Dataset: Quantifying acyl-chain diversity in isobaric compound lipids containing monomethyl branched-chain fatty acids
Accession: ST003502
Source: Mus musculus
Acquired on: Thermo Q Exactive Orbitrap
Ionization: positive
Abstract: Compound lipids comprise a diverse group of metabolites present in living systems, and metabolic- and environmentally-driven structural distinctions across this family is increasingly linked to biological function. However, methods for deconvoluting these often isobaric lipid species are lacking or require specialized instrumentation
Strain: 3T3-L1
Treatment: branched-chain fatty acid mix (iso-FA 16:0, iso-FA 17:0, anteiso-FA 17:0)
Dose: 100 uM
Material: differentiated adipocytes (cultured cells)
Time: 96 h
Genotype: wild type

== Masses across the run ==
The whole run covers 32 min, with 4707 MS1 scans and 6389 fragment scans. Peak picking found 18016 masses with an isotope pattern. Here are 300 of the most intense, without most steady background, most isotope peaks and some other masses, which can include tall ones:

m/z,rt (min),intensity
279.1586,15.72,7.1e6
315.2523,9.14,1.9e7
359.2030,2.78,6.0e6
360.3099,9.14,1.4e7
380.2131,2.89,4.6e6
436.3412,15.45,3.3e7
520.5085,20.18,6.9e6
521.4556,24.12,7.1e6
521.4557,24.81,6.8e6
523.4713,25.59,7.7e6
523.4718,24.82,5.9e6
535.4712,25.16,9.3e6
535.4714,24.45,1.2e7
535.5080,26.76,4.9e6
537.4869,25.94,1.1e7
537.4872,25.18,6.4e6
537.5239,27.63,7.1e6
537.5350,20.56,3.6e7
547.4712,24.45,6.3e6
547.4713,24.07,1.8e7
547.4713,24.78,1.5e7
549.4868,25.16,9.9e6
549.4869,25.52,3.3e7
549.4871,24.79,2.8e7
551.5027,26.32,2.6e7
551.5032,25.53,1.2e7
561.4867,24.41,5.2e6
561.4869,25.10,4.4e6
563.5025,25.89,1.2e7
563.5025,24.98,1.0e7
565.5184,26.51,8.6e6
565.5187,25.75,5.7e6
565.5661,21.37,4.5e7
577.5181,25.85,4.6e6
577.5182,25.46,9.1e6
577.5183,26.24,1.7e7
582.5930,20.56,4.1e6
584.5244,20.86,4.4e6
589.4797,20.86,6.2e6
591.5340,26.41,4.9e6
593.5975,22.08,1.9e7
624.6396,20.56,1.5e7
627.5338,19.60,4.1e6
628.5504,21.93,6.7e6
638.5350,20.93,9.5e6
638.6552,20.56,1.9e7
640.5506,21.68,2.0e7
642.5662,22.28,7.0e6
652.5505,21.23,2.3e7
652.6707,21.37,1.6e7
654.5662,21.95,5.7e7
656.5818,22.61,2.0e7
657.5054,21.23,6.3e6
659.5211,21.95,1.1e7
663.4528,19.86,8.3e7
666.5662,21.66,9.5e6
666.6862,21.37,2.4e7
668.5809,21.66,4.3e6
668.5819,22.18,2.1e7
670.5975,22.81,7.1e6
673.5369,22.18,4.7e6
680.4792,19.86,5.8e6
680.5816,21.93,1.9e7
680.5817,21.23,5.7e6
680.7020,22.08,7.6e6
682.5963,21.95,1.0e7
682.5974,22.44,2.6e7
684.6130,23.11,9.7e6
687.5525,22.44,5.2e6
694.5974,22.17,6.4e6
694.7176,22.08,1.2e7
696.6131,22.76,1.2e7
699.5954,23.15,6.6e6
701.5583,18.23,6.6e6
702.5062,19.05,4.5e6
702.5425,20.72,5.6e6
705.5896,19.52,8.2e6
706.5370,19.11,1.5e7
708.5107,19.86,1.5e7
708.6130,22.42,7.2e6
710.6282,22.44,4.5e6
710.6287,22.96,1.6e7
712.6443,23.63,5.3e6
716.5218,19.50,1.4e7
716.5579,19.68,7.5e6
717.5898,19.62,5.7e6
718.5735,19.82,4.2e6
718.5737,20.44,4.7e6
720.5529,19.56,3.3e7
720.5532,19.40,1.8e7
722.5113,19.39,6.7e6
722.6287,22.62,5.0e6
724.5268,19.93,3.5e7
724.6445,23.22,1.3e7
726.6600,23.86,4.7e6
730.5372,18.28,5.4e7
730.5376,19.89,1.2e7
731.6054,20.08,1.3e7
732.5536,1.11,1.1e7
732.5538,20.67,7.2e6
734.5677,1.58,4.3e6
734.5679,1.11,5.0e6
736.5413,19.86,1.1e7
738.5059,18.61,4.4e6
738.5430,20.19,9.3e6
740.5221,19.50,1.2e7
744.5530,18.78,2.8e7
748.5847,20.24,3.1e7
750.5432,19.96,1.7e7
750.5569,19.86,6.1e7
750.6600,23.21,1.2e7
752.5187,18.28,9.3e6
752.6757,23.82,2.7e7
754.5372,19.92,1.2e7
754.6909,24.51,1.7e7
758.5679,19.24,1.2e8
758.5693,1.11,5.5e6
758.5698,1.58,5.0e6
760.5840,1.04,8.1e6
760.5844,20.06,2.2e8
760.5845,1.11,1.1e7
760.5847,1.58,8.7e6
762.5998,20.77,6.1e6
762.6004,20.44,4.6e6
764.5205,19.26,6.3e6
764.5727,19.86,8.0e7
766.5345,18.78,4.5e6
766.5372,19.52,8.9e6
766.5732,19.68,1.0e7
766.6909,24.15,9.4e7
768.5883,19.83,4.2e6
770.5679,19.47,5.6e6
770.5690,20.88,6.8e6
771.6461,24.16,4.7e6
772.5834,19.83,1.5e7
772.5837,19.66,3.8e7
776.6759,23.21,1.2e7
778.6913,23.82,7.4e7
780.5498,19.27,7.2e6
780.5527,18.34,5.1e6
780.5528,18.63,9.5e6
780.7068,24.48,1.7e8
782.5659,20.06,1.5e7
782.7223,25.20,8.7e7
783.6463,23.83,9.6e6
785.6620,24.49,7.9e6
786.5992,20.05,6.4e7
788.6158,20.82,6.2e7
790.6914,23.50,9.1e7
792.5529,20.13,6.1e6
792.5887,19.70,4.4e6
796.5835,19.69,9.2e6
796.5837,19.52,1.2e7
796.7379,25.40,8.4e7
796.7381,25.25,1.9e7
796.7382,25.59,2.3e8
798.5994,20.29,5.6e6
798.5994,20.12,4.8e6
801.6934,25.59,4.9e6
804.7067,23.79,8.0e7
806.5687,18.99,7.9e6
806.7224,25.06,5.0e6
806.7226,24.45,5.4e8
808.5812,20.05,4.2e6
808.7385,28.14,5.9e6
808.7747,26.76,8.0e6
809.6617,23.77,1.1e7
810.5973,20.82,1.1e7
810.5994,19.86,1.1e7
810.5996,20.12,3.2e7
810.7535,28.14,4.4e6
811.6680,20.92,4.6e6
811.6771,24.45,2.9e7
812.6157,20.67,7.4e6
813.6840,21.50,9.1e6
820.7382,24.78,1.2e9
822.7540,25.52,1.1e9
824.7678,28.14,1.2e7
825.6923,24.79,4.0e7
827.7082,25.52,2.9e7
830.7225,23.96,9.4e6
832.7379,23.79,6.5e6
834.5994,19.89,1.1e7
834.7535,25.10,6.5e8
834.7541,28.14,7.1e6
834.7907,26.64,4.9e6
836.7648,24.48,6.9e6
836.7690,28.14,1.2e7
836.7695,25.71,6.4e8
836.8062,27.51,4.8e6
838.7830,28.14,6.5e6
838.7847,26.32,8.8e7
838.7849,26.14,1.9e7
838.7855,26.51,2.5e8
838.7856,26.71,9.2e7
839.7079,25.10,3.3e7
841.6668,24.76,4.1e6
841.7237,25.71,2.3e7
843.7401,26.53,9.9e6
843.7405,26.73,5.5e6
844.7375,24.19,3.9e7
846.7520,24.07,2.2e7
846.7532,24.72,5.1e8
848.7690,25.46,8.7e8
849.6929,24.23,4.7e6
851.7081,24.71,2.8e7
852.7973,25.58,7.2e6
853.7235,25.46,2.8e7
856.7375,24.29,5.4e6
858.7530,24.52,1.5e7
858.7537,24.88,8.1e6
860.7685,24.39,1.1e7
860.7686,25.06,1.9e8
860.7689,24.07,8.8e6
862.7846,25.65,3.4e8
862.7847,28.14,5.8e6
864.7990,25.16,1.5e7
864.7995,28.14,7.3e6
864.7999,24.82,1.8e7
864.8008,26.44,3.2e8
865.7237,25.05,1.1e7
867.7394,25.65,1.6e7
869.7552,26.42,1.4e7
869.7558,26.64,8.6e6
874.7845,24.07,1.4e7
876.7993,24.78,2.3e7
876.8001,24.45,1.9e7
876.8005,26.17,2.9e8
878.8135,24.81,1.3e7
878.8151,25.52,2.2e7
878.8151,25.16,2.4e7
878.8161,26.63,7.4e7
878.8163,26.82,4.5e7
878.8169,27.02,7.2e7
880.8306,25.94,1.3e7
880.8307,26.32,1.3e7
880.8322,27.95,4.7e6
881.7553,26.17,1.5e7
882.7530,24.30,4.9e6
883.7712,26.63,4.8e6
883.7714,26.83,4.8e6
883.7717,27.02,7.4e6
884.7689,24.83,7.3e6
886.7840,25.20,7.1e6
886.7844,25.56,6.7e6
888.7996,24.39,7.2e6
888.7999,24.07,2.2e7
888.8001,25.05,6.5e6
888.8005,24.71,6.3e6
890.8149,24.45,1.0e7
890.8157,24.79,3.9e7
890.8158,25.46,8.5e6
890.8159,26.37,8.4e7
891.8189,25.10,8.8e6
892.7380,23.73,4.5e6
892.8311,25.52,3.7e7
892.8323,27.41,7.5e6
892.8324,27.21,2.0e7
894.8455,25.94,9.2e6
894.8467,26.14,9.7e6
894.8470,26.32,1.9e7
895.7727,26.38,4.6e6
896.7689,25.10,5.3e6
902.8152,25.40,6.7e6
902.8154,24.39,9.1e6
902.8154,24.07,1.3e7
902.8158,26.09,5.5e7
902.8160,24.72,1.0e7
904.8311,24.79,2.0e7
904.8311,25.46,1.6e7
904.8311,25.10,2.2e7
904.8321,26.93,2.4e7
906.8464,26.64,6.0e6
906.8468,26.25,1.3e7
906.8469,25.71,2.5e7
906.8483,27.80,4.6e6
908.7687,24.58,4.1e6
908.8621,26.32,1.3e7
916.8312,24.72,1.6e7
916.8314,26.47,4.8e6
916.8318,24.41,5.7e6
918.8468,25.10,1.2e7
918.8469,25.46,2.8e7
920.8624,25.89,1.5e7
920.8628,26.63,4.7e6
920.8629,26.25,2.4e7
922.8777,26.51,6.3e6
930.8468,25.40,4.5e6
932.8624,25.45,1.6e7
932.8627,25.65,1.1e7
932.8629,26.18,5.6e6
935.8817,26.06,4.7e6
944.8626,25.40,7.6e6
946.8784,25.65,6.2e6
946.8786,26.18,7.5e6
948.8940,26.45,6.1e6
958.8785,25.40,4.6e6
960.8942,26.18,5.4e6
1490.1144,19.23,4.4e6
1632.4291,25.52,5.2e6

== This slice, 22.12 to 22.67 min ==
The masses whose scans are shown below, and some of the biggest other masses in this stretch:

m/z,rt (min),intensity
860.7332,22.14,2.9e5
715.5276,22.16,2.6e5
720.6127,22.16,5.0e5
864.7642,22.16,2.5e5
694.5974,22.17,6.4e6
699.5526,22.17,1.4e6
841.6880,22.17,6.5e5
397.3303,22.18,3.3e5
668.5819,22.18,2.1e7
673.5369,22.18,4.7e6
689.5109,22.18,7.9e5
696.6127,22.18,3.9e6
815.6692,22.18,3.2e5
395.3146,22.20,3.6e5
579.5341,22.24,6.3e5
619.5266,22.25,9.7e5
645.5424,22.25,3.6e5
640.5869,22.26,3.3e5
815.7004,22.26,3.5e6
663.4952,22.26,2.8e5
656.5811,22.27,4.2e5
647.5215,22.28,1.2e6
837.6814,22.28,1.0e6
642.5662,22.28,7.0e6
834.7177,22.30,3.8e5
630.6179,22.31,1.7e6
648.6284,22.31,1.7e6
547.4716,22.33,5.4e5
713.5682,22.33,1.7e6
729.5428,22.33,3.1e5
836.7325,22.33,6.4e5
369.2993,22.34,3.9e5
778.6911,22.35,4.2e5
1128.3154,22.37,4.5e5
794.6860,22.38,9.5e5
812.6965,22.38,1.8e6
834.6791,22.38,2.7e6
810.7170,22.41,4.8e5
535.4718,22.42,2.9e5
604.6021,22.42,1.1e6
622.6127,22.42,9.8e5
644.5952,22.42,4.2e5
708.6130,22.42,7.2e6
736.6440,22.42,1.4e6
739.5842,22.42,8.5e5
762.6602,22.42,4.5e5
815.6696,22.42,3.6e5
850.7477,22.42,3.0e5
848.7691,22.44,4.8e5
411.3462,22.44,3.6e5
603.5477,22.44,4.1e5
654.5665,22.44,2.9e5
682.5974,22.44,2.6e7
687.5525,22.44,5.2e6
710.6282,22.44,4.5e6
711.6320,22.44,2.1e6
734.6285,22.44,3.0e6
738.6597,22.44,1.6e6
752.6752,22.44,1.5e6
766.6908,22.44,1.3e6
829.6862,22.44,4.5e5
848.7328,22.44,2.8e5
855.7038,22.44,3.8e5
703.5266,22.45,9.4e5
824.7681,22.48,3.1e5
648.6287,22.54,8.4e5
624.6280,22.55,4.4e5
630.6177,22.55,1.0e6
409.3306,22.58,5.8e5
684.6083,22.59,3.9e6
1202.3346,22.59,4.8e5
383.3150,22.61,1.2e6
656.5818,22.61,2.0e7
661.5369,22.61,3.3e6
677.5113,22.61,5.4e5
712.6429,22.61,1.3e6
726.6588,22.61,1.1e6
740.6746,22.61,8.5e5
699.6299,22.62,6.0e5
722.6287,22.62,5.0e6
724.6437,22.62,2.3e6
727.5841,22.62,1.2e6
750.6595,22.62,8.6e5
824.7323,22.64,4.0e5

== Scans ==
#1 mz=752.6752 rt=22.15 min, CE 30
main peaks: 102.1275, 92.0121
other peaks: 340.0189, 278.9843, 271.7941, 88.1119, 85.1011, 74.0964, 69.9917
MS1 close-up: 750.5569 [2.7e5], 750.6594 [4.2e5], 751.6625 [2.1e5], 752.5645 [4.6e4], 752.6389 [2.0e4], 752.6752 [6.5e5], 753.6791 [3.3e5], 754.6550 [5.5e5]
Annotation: The ion is best explained as C46H90NO6+.
Peak assignments:
  85.1011: C6H13+

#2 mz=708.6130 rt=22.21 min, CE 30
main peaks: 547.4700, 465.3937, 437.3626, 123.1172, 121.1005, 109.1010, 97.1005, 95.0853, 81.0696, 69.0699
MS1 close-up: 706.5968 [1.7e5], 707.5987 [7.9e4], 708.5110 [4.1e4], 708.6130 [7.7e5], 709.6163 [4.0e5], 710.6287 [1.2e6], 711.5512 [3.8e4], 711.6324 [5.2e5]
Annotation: [M+NH4]+ of TG 40:2, C43H78O6 (rule-based lipid annotation). Sum composition; the individual chains are not resolved.
Peak assignments:
  69.0699: C5H9+
  81.0696: C6H9+
  95.0853: C7H11+
  97.1005: C7H13+
  109.1010: C8H13+
  121.1005: C9H13+
  123.1172: C9H15+
  437.3626: C27H49O4+
  465.3937: C29H53O4+
  547.4700: C35H63O4+

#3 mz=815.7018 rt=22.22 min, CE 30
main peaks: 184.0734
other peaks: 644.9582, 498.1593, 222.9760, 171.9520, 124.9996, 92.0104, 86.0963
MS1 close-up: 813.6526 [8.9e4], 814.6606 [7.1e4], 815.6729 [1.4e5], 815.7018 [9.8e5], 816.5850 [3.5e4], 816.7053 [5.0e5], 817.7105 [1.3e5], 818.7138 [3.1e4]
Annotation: Lipid: SM 42:1;O2 (C47H95N2O6P, [M+H]+).
Peak assignments:
  86.0963: C5H12N+
  184.0734: C5H15NO4P+

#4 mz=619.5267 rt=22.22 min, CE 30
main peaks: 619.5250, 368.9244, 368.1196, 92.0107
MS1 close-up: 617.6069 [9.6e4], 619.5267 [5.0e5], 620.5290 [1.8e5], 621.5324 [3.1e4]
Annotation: Ion formula C37H72NaO5+; adduct and structure open. This ion alone may not settle the call.

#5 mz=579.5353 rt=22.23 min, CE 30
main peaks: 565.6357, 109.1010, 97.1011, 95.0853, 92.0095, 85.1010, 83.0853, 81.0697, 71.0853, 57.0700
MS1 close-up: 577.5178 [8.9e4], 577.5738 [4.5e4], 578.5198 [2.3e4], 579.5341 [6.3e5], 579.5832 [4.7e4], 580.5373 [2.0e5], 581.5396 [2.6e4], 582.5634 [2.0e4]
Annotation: Fragments with one fitting formula: 109.1010 C8H13+, 97.1011 C7H13+, 95.0853 C7H11+, 85.1010 C6H13+, 83.0853 C6H11+, 81.0697 C6H9+, 71.0853 C5H11+, 57.0700 C4H9+.

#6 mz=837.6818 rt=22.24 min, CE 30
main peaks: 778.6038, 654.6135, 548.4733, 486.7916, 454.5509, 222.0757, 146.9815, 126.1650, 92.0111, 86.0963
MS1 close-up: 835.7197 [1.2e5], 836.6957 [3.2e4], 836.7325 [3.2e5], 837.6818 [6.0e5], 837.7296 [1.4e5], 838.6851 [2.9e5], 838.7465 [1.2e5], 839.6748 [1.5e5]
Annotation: Elutes with scan 3, and the two masses fit one molecule, C47H95N2O6P, as [M+H]+ there and [M+Na]+ here. Likely the lipid SM 42:1;O2 (C47H95N2O6P, [M+Na]+).
Peak assignments:
  86.0963: C5H12N+
  92.0111: C3H3NNaO+
  146.9815: C2H5NaO4P+
  654.6135: C42H81NNaO2+

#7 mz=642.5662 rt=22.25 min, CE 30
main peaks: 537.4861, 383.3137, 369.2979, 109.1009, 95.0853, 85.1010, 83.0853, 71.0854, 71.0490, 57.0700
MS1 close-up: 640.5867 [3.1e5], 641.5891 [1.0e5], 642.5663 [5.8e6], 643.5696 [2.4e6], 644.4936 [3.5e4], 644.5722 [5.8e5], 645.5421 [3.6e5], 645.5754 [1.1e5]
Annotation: Ion formula C38H76NO6+; adduct and structure open. Likely class: Glycerolipids.
Peak assignments:
  57.0700: C4H9+
  71.0490: C4H7O+
  71.0854: C5H11+
  83.0853: C6H11+
  85.1010: C6H13+
  95.0853: C7H11+
  109.1009: C8H13+
  383.3137: C23H43O4+
  537.4861: C34H65O4+

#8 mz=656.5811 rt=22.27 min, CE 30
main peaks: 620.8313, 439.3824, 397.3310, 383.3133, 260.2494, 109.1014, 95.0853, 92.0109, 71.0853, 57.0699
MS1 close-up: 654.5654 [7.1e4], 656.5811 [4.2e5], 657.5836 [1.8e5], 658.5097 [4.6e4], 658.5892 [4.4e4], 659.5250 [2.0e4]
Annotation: Tentative composition C39H78NO6+.
Peak assignments:
  57.0699: C4H9+
  71.0853: C5H11+
  95.0853: C7H11+
  109.1014: C8H13+
  260.2494: C19H32+•
  397.3310: C24H45O4+

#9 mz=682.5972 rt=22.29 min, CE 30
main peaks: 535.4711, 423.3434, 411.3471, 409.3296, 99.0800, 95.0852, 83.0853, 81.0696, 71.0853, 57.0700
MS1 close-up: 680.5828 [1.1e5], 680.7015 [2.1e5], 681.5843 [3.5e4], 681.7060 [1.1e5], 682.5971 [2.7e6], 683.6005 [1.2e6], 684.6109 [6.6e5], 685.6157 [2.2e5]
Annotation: Level 3: TG 38:1 | C41H76O6 | [M+NH4]+. Only the total of carbons and double bonds is known.
Peak assignments:
  57.0700: C4H9+
  71.0853: C5H11+
  81.0696: C6H9+
  83.0853: C6H11+
  95.0852: C7H11+
  99.0800: C6H11O+
  409.3296: C25H45O4+
  411.3471: C25H47O4+
  535.4711: C34H63O4+

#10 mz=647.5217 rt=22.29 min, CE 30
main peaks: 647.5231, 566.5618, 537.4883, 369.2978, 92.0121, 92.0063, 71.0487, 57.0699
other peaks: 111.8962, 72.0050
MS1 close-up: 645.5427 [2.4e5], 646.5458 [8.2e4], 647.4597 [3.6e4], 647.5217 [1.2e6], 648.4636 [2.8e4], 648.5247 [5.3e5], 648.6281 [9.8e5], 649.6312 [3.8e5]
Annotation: Elutes with scan 7, and together they fit one molecule, C38H72O6, as [M+NH4]+ there and [M+Na]+ here. So this ion is probably C38H72NaO6+.

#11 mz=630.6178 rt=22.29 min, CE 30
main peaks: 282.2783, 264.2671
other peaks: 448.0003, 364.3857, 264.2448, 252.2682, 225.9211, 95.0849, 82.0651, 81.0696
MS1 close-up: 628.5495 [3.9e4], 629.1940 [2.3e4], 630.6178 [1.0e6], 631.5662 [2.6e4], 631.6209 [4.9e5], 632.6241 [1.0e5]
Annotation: Lipid: Cer 18:1;O2/24:1 (C42H81NO3, [M+H-H2O]+). Double-bond positions are not determined.
Peak assignments:
  252.2682: C17H34N+
  264.2671: C18H34N+
  282.2783: C18H36NO+

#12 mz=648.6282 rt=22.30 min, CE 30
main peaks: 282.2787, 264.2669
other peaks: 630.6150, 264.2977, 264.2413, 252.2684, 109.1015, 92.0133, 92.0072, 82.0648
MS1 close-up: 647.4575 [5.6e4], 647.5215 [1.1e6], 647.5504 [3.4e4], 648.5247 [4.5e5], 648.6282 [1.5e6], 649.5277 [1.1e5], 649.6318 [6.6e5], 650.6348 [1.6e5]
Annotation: Fragments are those of a ceramide. Mass fits Cer 18:1;O2/24:1, C42H81NO3, as [M+H]+. Double-bond positions are not determined.
Peak assignments:
  252.2684: C17H34N+
  282.2787: C18H36NO+

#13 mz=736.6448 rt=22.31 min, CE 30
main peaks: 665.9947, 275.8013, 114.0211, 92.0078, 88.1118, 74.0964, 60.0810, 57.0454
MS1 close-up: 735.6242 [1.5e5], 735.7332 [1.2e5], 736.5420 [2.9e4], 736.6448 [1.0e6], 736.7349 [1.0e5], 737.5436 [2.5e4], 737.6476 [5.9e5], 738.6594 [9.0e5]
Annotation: Fragments with one fitting formula: 88.1118 C5H14N+, 74.0964 C4H12N+, 60.0810 C3H10N+.

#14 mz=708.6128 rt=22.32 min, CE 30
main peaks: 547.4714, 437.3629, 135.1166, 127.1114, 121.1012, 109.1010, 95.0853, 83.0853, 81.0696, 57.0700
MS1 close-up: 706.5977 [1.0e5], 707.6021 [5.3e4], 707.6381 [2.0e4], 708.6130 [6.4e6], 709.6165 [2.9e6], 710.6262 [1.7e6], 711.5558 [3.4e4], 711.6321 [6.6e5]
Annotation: Lipid: TG 40:2 (C43H78O6, [M+NH4]+). Sum composition; the individual chains are not resolved.
Peak assignments:
  57.0700: C4H9+
  81.0696: C6H9+
  83.0853: C6H11+
  95.0853: C7H11+
  109.1010: C8H13+
  121.1012: C9H13+
  127.1114: C8H15O+
  135.1166: C10H15+
  437.3629: C27H49O4+
  547.4714: C35H63O4+

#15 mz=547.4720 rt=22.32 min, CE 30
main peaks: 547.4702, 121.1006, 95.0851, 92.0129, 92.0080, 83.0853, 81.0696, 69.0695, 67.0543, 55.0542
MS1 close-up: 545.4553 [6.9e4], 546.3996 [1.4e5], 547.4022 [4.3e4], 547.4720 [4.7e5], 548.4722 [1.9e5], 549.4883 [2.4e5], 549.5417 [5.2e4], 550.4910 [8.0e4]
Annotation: Ion formula C35H63O4+; adduct and structure open. Likely class: Glycerolipids.
Peak assignments:
  55.0542: C4H7+
  67.0543: C5H7+
  69.0695: C5H9+
  81.0696: C6H9+
  83.0853: C6H11+
  95.0851: C7H11+
  121.1006: C9H13+
  547.4702: precursor

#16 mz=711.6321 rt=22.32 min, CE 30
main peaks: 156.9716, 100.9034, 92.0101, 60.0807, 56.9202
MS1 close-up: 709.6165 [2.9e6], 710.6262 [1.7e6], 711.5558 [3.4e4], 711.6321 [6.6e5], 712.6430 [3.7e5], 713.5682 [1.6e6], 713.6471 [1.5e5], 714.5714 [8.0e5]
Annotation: Tentative composition C43H84NO6+. The selected precursor is its M+1 isotope peak.

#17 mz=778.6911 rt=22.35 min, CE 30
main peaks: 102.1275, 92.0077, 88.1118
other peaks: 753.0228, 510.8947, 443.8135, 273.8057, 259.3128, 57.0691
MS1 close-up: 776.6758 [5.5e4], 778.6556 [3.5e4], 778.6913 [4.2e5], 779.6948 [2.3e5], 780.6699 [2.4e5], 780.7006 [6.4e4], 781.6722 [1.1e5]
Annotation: Tentative composition C48H92NO6+. A better scan would help confirm this.
Peak assignments:
  57.0691: C4H9+

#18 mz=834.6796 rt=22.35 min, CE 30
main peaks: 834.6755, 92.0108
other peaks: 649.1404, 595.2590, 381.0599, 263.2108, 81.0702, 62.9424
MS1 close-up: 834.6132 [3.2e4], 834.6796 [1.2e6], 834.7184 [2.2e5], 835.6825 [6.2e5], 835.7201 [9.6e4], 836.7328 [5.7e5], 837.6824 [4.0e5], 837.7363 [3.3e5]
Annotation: Ion formula C48H93NNaO8+; adduct and structure open. This ion alone may not settle the call.

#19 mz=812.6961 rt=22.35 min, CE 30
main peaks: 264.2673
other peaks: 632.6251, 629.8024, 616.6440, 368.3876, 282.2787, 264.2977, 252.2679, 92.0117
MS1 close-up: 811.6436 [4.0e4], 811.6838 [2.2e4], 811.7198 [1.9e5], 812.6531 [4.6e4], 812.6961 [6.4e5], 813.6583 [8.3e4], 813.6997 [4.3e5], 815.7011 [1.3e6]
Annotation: Fragments are those of a hexosylceramide. Mass fits HexCer 18:1;O2/24:0, C48H93NO8, as [M+H]+. Double-bond positions are not determined.
Peak assignments:
  252.2679: C17H34N+
  264.2673: C18H34N+
  282.2787: C18H36NO+

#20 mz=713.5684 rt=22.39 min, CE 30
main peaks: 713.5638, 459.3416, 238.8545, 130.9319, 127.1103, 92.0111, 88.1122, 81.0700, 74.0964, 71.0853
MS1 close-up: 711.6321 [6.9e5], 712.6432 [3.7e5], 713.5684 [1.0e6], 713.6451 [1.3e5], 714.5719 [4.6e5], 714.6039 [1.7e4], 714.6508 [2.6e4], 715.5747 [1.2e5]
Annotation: Ion formula C43H78NaO6+; adduct and structure open. A better scan would help confirm this.

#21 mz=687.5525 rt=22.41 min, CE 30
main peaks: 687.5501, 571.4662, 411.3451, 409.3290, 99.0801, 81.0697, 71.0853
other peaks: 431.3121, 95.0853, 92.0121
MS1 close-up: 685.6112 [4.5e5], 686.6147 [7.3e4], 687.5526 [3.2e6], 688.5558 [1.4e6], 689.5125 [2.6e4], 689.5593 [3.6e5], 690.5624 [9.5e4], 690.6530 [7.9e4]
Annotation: Appears at about the same time as scan 9, and the two masses fit one molecule, C41H76O6, as [M+NH4]+ there and [M+Na]+ here. So this ion is probably C41H76NaO6+.
Peak assignments:
  71.0853: C5H11+
  81.0697: C6H9+
  95.0853: C7H11+
  99.0801: C6H11O+
  409.3290: C23H46NaO4+
  411.3451: C25H47O4+
  431.3121: C25H44NaO4+
  687.5501: precursor

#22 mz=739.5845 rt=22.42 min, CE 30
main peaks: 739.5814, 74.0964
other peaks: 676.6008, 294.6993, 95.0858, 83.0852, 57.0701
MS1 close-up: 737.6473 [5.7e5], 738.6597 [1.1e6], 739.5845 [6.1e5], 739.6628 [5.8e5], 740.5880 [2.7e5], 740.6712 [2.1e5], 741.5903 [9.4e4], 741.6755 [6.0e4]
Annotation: Ion formula C45H80NaO6+; adduct and structure open. This ion alone may not settle the call. Much of the strong signal is not assigned to this ion.

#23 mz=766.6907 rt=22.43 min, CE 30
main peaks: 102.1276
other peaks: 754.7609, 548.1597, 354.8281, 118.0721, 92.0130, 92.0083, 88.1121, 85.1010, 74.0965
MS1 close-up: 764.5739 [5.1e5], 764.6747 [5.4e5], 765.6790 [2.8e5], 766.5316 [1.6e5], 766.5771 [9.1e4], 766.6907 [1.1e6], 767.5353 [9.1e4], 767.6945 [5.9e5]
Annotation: Fragments with one fitting formula: 102.1276 C6H16N+, 85.1010 C6H13+.

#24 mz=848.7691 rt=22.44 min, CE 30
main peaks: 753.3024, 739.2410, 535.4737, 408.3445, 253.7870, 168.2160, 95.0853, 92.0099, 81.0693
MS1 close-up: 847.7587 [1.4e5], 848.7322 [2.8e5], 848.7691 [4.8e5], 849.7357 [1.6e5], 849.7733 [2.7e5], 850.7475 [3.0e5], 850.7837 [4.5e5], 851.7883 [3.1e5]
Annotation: Ion formula C53H102NO6+; adduct and structure open.

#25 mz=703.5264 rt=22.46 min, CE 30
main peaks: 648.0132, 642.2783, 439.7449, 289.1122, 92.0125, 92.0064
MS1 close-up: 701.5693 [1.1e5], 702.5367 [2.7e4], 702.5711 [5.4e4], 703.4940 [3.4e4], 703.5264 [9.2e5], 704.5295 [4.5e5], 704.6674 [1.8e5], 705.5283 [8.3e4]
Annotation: Comes out with scan 9, and together they fit one molecule, C41H76O6, as [M+NH4]+ there and [M+K]+ here. The ion is then C41H76KO6+.

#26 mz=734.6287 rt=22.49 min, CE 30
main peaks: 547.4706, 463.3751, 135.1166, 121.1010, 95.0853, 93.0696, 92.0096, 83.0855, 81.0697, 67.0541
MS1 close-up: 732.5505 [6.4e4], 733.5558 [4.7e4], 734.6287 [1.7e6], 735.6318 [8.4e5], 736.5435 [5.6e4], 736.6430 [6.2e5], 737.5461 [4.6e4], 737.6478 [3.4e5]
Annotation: triacylglycerol; TG 42:3; C45H80O6; [M+NH4]+.
Peak assignments:
  67.0541: C5H7+
  81.0697: C6H9+
  83.0855: C6H11+
  93.0696: C7H9+
  95.0853: C7H11+
  121.1010: C9H13+
  135.1166: C10H15+
  547.4706: C35H63O4+

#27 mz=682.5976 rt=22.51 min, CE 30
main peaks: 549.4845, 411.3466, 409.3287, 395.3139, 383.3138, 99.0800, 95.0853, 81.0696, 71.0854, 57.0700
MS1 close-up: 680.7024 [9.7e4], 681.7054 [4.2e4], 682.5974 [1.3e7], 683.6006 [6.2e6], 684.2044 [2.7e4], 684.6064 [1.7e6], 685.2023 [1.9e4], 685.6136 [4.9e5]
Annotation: Lipid: TG 38:1 (C41H76O6, [M+NH4]+). Sum composition; the individual chains are not resolved.
Peak assignments:
  57.0700: C4H9+
  71.0854: C5H11+
  81.0696: C6H9+
  95.0853: C7H11+
  99.0800: C6H11O+
  383.3138: C23H43O4+
  395.3139: C24H43O4+
  411.3466: C25H47O4+

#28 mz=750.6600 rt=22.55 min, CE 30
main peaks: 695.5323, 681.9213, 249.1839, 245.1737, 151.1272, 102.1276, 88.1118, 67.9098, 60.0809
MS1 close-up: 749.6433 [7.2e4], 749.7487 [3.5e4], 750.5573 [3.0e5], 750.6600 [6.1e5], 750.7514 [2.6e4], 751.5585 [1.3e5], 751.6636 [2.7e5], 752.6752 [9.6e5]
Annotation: Tentative composition C46H88NO6+.
Peak assignments:
  245.1737: C13H25O4+
  249.1839: C16H25O2+

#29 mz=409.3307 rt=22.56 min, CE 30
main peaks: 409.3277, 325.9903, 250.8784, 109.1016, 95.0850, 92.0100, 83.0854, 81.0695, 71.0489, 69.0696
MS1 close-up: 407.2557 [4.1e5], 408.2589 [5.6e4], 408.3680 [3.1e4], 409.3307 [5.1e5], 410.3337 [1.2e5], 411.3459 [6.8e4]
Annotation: Tentative composition C25H45O4+. May be an in-source fragment.
Peak assignments:
  69.0696: C5H9+
  71.0489: C4H7O+
  81.0695: C6H9+
  83.0854: C6H11+
  95.0850: C7H11+
  109.1016: C8H13+
  409.3277: precursor

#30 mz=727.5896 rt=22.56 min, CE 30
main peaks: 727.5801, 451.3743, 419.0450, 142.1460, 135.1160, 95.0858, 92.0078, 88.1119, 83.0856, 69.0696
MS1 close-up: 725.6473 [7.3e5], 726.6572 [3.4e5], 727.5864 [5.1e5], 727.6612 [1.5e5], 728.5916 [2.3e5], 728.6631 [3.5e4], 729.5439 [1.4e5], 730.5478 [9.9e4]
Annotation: Fragments with one fitting formula: 95.0858 C7H11+, 88.1119 C5H14N+, 83.0856 C6H11+, 69.0696 C5H9+.

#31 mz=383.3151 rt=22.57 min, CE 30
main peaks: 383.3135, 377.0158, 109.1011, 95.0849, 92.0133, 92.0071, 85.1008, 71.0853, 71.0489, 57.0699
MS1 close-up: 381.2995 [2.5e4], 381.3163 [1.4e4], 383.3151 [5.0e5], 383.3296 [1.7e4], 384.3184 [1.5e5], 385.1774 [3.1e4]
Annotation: Ion formula C23H43O4+; adduct and structure open. Likely class: Glycerolipids. May be an in-source fragment.
Peak assignments:
  57.0699: C4H9+
  71.0489: C4H7O+
  71.0853: C5H11+
  85.1008: C6H13+
  95.0849: C7H11+
  109.1011: C8H13+
  383.3135: precursor

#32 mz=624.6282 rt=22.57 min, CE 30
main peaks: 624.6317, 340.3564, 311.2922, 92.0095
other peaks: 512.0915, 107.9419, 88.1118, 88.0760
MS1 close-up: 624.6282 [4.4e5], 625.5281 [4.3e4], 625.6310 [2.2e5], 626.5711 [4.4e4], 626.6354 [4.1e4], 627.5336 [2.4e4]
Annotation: Fragments with one fitting formula: 88.1118 C5H14N+, 88.0760 C4H10NO+.

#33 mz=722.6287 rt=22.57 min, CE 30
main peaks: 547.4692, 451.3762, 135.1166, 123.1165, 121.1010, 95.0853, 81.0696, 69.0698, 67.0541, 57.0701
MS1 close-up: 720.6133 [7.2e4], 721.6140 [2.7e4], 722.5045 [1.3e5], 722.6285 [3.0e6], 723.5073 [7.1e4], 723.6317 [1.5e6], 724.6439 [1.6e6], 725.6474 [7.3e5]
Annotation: Level 3: TG 41:2 | C44H80O6 | [M+NH4]+.
Peak assignments:
  57.0701: C4H9+
  67.0541: C5H7+
  69.0698: C5H9+
  81.0696: C6H9+
  95.0853: C7H11+
  121.1010: C9H13+
  123.1165: C9H15+
  135.1166: C10H15+
  451.3762: C28H51O4+
  547.4692: C35H63O4+

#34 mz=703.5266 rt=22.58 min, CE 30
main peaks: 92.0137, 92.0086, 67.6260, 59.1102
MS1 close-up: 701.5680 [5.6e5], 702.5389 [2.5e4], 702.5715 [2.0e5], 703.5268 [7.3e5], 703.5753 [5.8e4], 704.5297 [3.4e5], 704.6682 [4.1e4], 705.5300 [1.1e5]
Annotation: This mass peaks at the same time as that of scan 9, and the two masses fit one molecule, C41H76O6, as [M+NH4]+ there and [M+K]+ here. So this ion is probably C41H76KO6+.

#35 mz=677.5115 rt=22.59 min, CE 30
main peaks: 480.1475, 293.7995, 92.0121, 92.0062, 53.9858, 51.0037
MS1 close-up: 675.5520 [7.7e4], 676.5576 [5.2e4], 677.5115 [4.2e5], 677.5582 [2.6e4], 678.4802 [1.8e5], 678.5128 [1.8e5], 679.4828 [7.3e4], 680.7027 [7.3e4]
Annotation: Ion formula C39H74KO6+; adduct and structure open. This ion alone may not settle the call. Much of the strong signal is not assigned to this ion.

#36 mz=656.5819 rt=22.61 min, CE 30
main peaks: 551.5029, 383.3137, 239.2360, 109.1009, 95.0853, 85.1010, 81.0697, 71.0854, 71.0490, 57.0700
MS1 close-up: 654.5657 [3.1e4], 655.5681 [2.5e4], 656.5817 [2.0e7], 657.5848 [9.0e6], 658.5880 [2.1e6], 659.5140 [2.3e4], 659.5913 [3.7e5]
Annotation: Appears at about the same time as scan 35, and together they fit one molecule, C39H74O6, as [M+K]+ there and [M+NH4]+ here. The ion is then C39H78NO6+.
Peak assignments:
  57.0700: C4H9+
  71.0490: C4H7O+
  71.0854: C5H11+
  81.0697: C6H9+
  85.1010: C6H13+
  95.0853: C7H11+
  109.1009: C8H13+
  239.2360: C16H31O+
  383.3137: C23H43O4+
  551.5029: C35H67O4+

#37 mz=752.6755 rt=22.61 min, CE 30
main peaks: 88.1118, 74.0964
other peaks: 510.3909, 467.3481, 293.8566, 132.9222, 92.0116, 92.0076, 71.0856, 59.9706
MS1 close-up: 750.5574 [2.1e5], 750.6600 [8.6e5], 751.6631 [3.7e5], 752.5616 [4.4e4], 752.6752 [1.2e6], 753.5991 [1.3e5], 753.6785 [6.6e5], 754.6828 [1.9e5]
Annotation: Tentative composition C46H90NO6+.
Peak assignments:
  71.0856: C5H11+

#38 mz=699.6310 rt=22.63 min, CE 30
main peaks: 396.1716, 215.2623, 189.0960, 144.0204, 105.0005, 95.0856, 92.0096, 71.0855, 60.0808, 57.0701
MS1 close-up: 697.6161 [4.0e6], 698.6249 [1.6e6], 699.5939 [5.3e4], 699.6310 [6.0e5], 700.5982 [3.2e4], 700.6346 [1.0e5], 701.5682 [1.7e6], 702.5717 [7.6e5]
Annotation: Tentative composition C42H84NO6+. The selected precursor is its M+1 isotope peak.

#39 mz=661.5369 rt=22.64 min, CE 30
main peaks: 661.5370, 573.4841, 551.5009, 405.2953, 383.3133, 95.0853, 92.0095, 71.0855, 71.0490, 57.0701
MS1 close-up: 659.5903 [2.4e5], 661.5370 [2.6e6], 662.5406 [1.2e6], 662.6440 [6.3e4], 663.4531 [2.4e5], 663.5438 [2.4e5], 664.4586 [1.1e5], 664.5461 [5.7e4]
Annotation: Elutes with scan 36, and the two masses fit one molecule, C39H74O6, as [M+NH4]+ there and [M+Na]+ here. So this ion is probably C39H74NaO6+.
Peak assignments:
  57.0701: C4H9+
  71.0490: C4H7O+
  71.0855: C5H11+
  95.0853: C7H11+
  383.3133: C21H44NaO4+
  573.4841: C35H66NaO4+ loss of C4H8O2
  661.5370: precursor

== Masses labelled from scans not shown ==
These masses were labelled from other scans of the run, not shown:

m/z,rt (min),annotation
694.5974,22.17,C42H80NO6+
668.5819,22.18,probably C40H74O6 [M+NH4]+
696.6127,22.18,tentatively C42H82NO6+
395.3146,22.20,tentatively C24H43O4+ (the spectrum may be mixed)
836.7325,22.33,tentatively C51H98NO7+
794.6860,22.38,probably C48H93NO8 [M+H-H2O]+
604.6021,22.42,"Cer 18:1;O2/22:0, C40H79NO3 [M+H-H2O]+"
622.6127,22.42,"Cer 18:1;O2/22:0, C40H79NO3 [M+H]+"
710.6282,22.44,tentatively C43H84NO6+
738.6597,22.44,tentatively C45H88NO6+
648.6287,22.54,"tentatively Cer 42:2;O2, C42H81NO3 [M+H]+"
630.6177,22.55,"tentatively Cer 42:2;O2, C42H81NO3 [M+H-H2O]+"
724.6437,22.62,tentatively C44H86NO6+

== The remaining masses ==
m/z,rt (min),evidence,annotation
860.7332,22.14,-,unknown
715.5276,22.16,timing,probably [M+K]+ of the molecule that gives 694.5974 (C42H76O6)
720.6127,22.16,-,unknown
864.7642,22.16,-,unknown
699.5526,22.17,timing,probably [M+Na]+ of the molecule that gives 694.5974 (C42H76O6)
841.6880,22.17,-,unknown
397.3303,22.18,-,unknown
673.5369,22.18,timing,probably [M+Na]+ of the molecule that gives 668.5819 (C40H74O6)
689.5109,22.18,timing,probably [M+K]+ of the molecule that gives 668.5819 (C40H74O6)
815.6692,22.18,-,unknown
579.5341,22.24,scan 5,unknown
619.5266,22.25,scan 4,probably C37H72NaO5+
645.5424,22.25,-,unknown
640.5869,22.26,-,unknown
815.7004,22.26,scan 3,"SM 42:1;O2, C47H95N2O6P [M+H]+"
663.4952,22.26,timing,probably [M+K]+ of the molecule that gives 642.5662 (C38H72O6)
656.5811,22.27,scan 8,tentatively C39H78NO6+
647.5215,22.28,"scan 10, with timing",probably [M+Na]+ of the molecule that gives 642.5662 (C38H72O6)
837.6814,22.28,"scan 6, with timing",probably [M+Na]+ of the molecule that gives 815.7004 (SM 42:1;O2)
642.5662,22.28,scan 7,"C38H76NO6+, which with 647.5215 and 663.4952 fits [M+NH4]+ of C38H72O6"
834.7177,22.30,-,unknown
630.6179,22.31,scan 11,"Cer 18:1;O2/24:1, C42H81NO3 [M+H-H2O]+"
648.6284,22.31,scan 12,"Cer 18:1;O2/24:1, C42H81NO3 [M+H]+"
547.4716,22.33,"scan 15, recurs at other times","C35H63O4+ (perhaps background, or a peak's tail)"
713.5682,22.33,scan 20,probably C43H78NaO6+
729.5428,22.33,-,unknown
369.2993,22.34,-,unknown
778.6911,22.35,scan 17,tentatively C48H92NO6+
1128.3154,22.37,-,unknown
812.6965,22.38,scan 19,"HexCer 18:1;O2/24:0, C48H93NO8 [M+H]+"
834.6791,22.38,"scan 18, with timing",probably [M+Na]+ of the molecule that gives 812.6965 (HexCer 18:1;O2/24:0)
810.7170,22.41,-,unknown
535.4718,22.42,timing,probably an in-source fragment of the molecule that gives 682.5974 (TG 38:1)
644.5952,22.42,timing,probably [M+Na]+ of the molecule that gives 622.6127 (Cer 18:1;O2/22:0)
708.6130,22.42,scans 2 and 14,"TG 40:2, C43H78O6 [M+NH4]+"
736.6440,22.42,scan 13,unknown
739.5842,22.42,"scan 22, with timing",probably [M+Na]+ of the molecule that gives 734.6285 (TG 42:3)
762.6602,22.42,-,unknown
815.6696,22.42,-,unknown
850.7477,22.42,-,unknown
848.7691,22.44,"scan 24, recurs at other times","probably C53H102NO6+ (perhaps background, or a peak's tail)"
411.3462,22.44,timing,probably an in-source fragment of the molecule that gives 682.5974 (TG 38:1)
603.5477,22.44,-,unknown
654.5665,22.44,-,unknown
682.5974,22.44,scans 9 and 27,"TG 38:1, C41H76O6 [M+NH4]+"
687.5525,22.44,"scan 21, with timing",probably [M+Na]+ of the molecule that gives 682.5974 (TG 38:1)
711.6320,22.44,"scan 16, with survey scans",probably an isotope peak of 710.6282
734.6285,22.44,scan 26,"TG 42:3, C45H80O6 [M+NH4]+"
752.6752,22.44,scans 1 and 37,C46H90NO6+
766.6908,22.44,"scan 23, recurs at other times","unknown (perhaps background, or a peak's tail)"
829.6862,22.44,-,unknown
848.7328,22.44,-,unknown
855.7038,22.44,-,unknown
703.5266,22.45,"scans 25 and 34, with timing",probably [M+K]+ of the molecule that gives 682.5974 (TG 38:1)
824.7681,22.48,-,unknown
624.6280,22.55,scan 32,unknown
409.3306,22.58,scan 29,tentatively C25H45O4+
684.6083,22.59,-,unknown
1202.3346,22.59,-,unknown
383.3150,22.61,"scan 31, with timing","C23H43O4+, probably an in-source fragment of the molecule that gives 656.5818 (C39H74O6)"
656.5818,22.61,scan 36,probably C39H74O6 [M+NH4]+
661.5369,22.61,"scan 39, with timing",probably [M+Na]+ of the molecule that gives 656.5818 (C39H74O6)
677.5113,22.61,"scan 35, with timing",probably [M+K]+ of the molecule that gives 656.5818 (C39H74O6)
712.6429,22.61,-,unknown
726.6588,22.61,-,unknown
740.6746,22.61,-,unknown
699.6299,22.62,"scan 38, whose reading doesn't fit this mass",unknown
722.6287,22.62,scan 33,"TG 41:2, C44H80O6 [M+NH4]+"
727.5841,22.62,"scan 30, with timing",probably [M+Na]+ of the molecule that gives 722.6287 (TG 41:2)
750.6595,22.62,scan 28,tentatively C46H88NO6+
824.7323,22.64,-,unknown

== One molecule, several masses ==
- At 22.17 min, 3 masses probably come from one molecule, C42H76O6: 694.5974 [M+NH4]+, 699.5526 [M+Na]+ and 715.5276 [M+K]+.
- At 22.18 min, 3 masses probably come from one molecule, C40H74O6: 668.5819 [M+NH4]+, 673.5369 [M+Na]+ and 689.5109 [M+K]+.
- At 22.26 min, 2 masses probably come from one molecule, SM 42:1;O2 (C47H95N2O6P): 815.7004 [M+H]+ and 837.6814 [M+Na]+.
- At 22.28 min, 3 masses probably come from one molecule, C38H72O6: 642.5662 [M+NH4]+, 647.5215 [M+Na]+ and 663.4952 [M+K]+.
- At 22.38 min, 2 masses probably come from one molecule, HexCer 18:1;O2/24:0 (C48H93NO8): 812.6965 [M+H]+ and 834.6791 [M+Na]+.
- At 22.42 min, 2 masses probably come from one molecule, Cer 18:1;O2/22:0 (C40H79NO3): 622.6127 [M+H]+ and 644.5952 [M+Na]+.
- At 22.44 min, 5 masses probably come from one molecule, TG 38:1 (C41H76O6): 682.5974 [M+NH4]+, 687.5525 [M+Na]+, 703.5266 [M+K]+, 411.3462 fragment and 535.4718 fragment.
- At 22.44 min, 2 masses probably come from one molecule, TG 42:3 (C45H80O6): 734.6285 [M+NH4]+ and 739.5842 [M+Na]+.
- At 22.61 min, 4 masses probably come from one molecule, C39H74O6: 656.5818 [M+NH4]+, 661.5369 [M+Na]+, 677.5113 [M+K]+ and 383.3150 fragment.
- At 22.62 min, 2 masses probably come from one molecule, TG 41:2 (C44H80O6): 722.6287 [M+NH4]+ and 727.5841 [M+Na]+.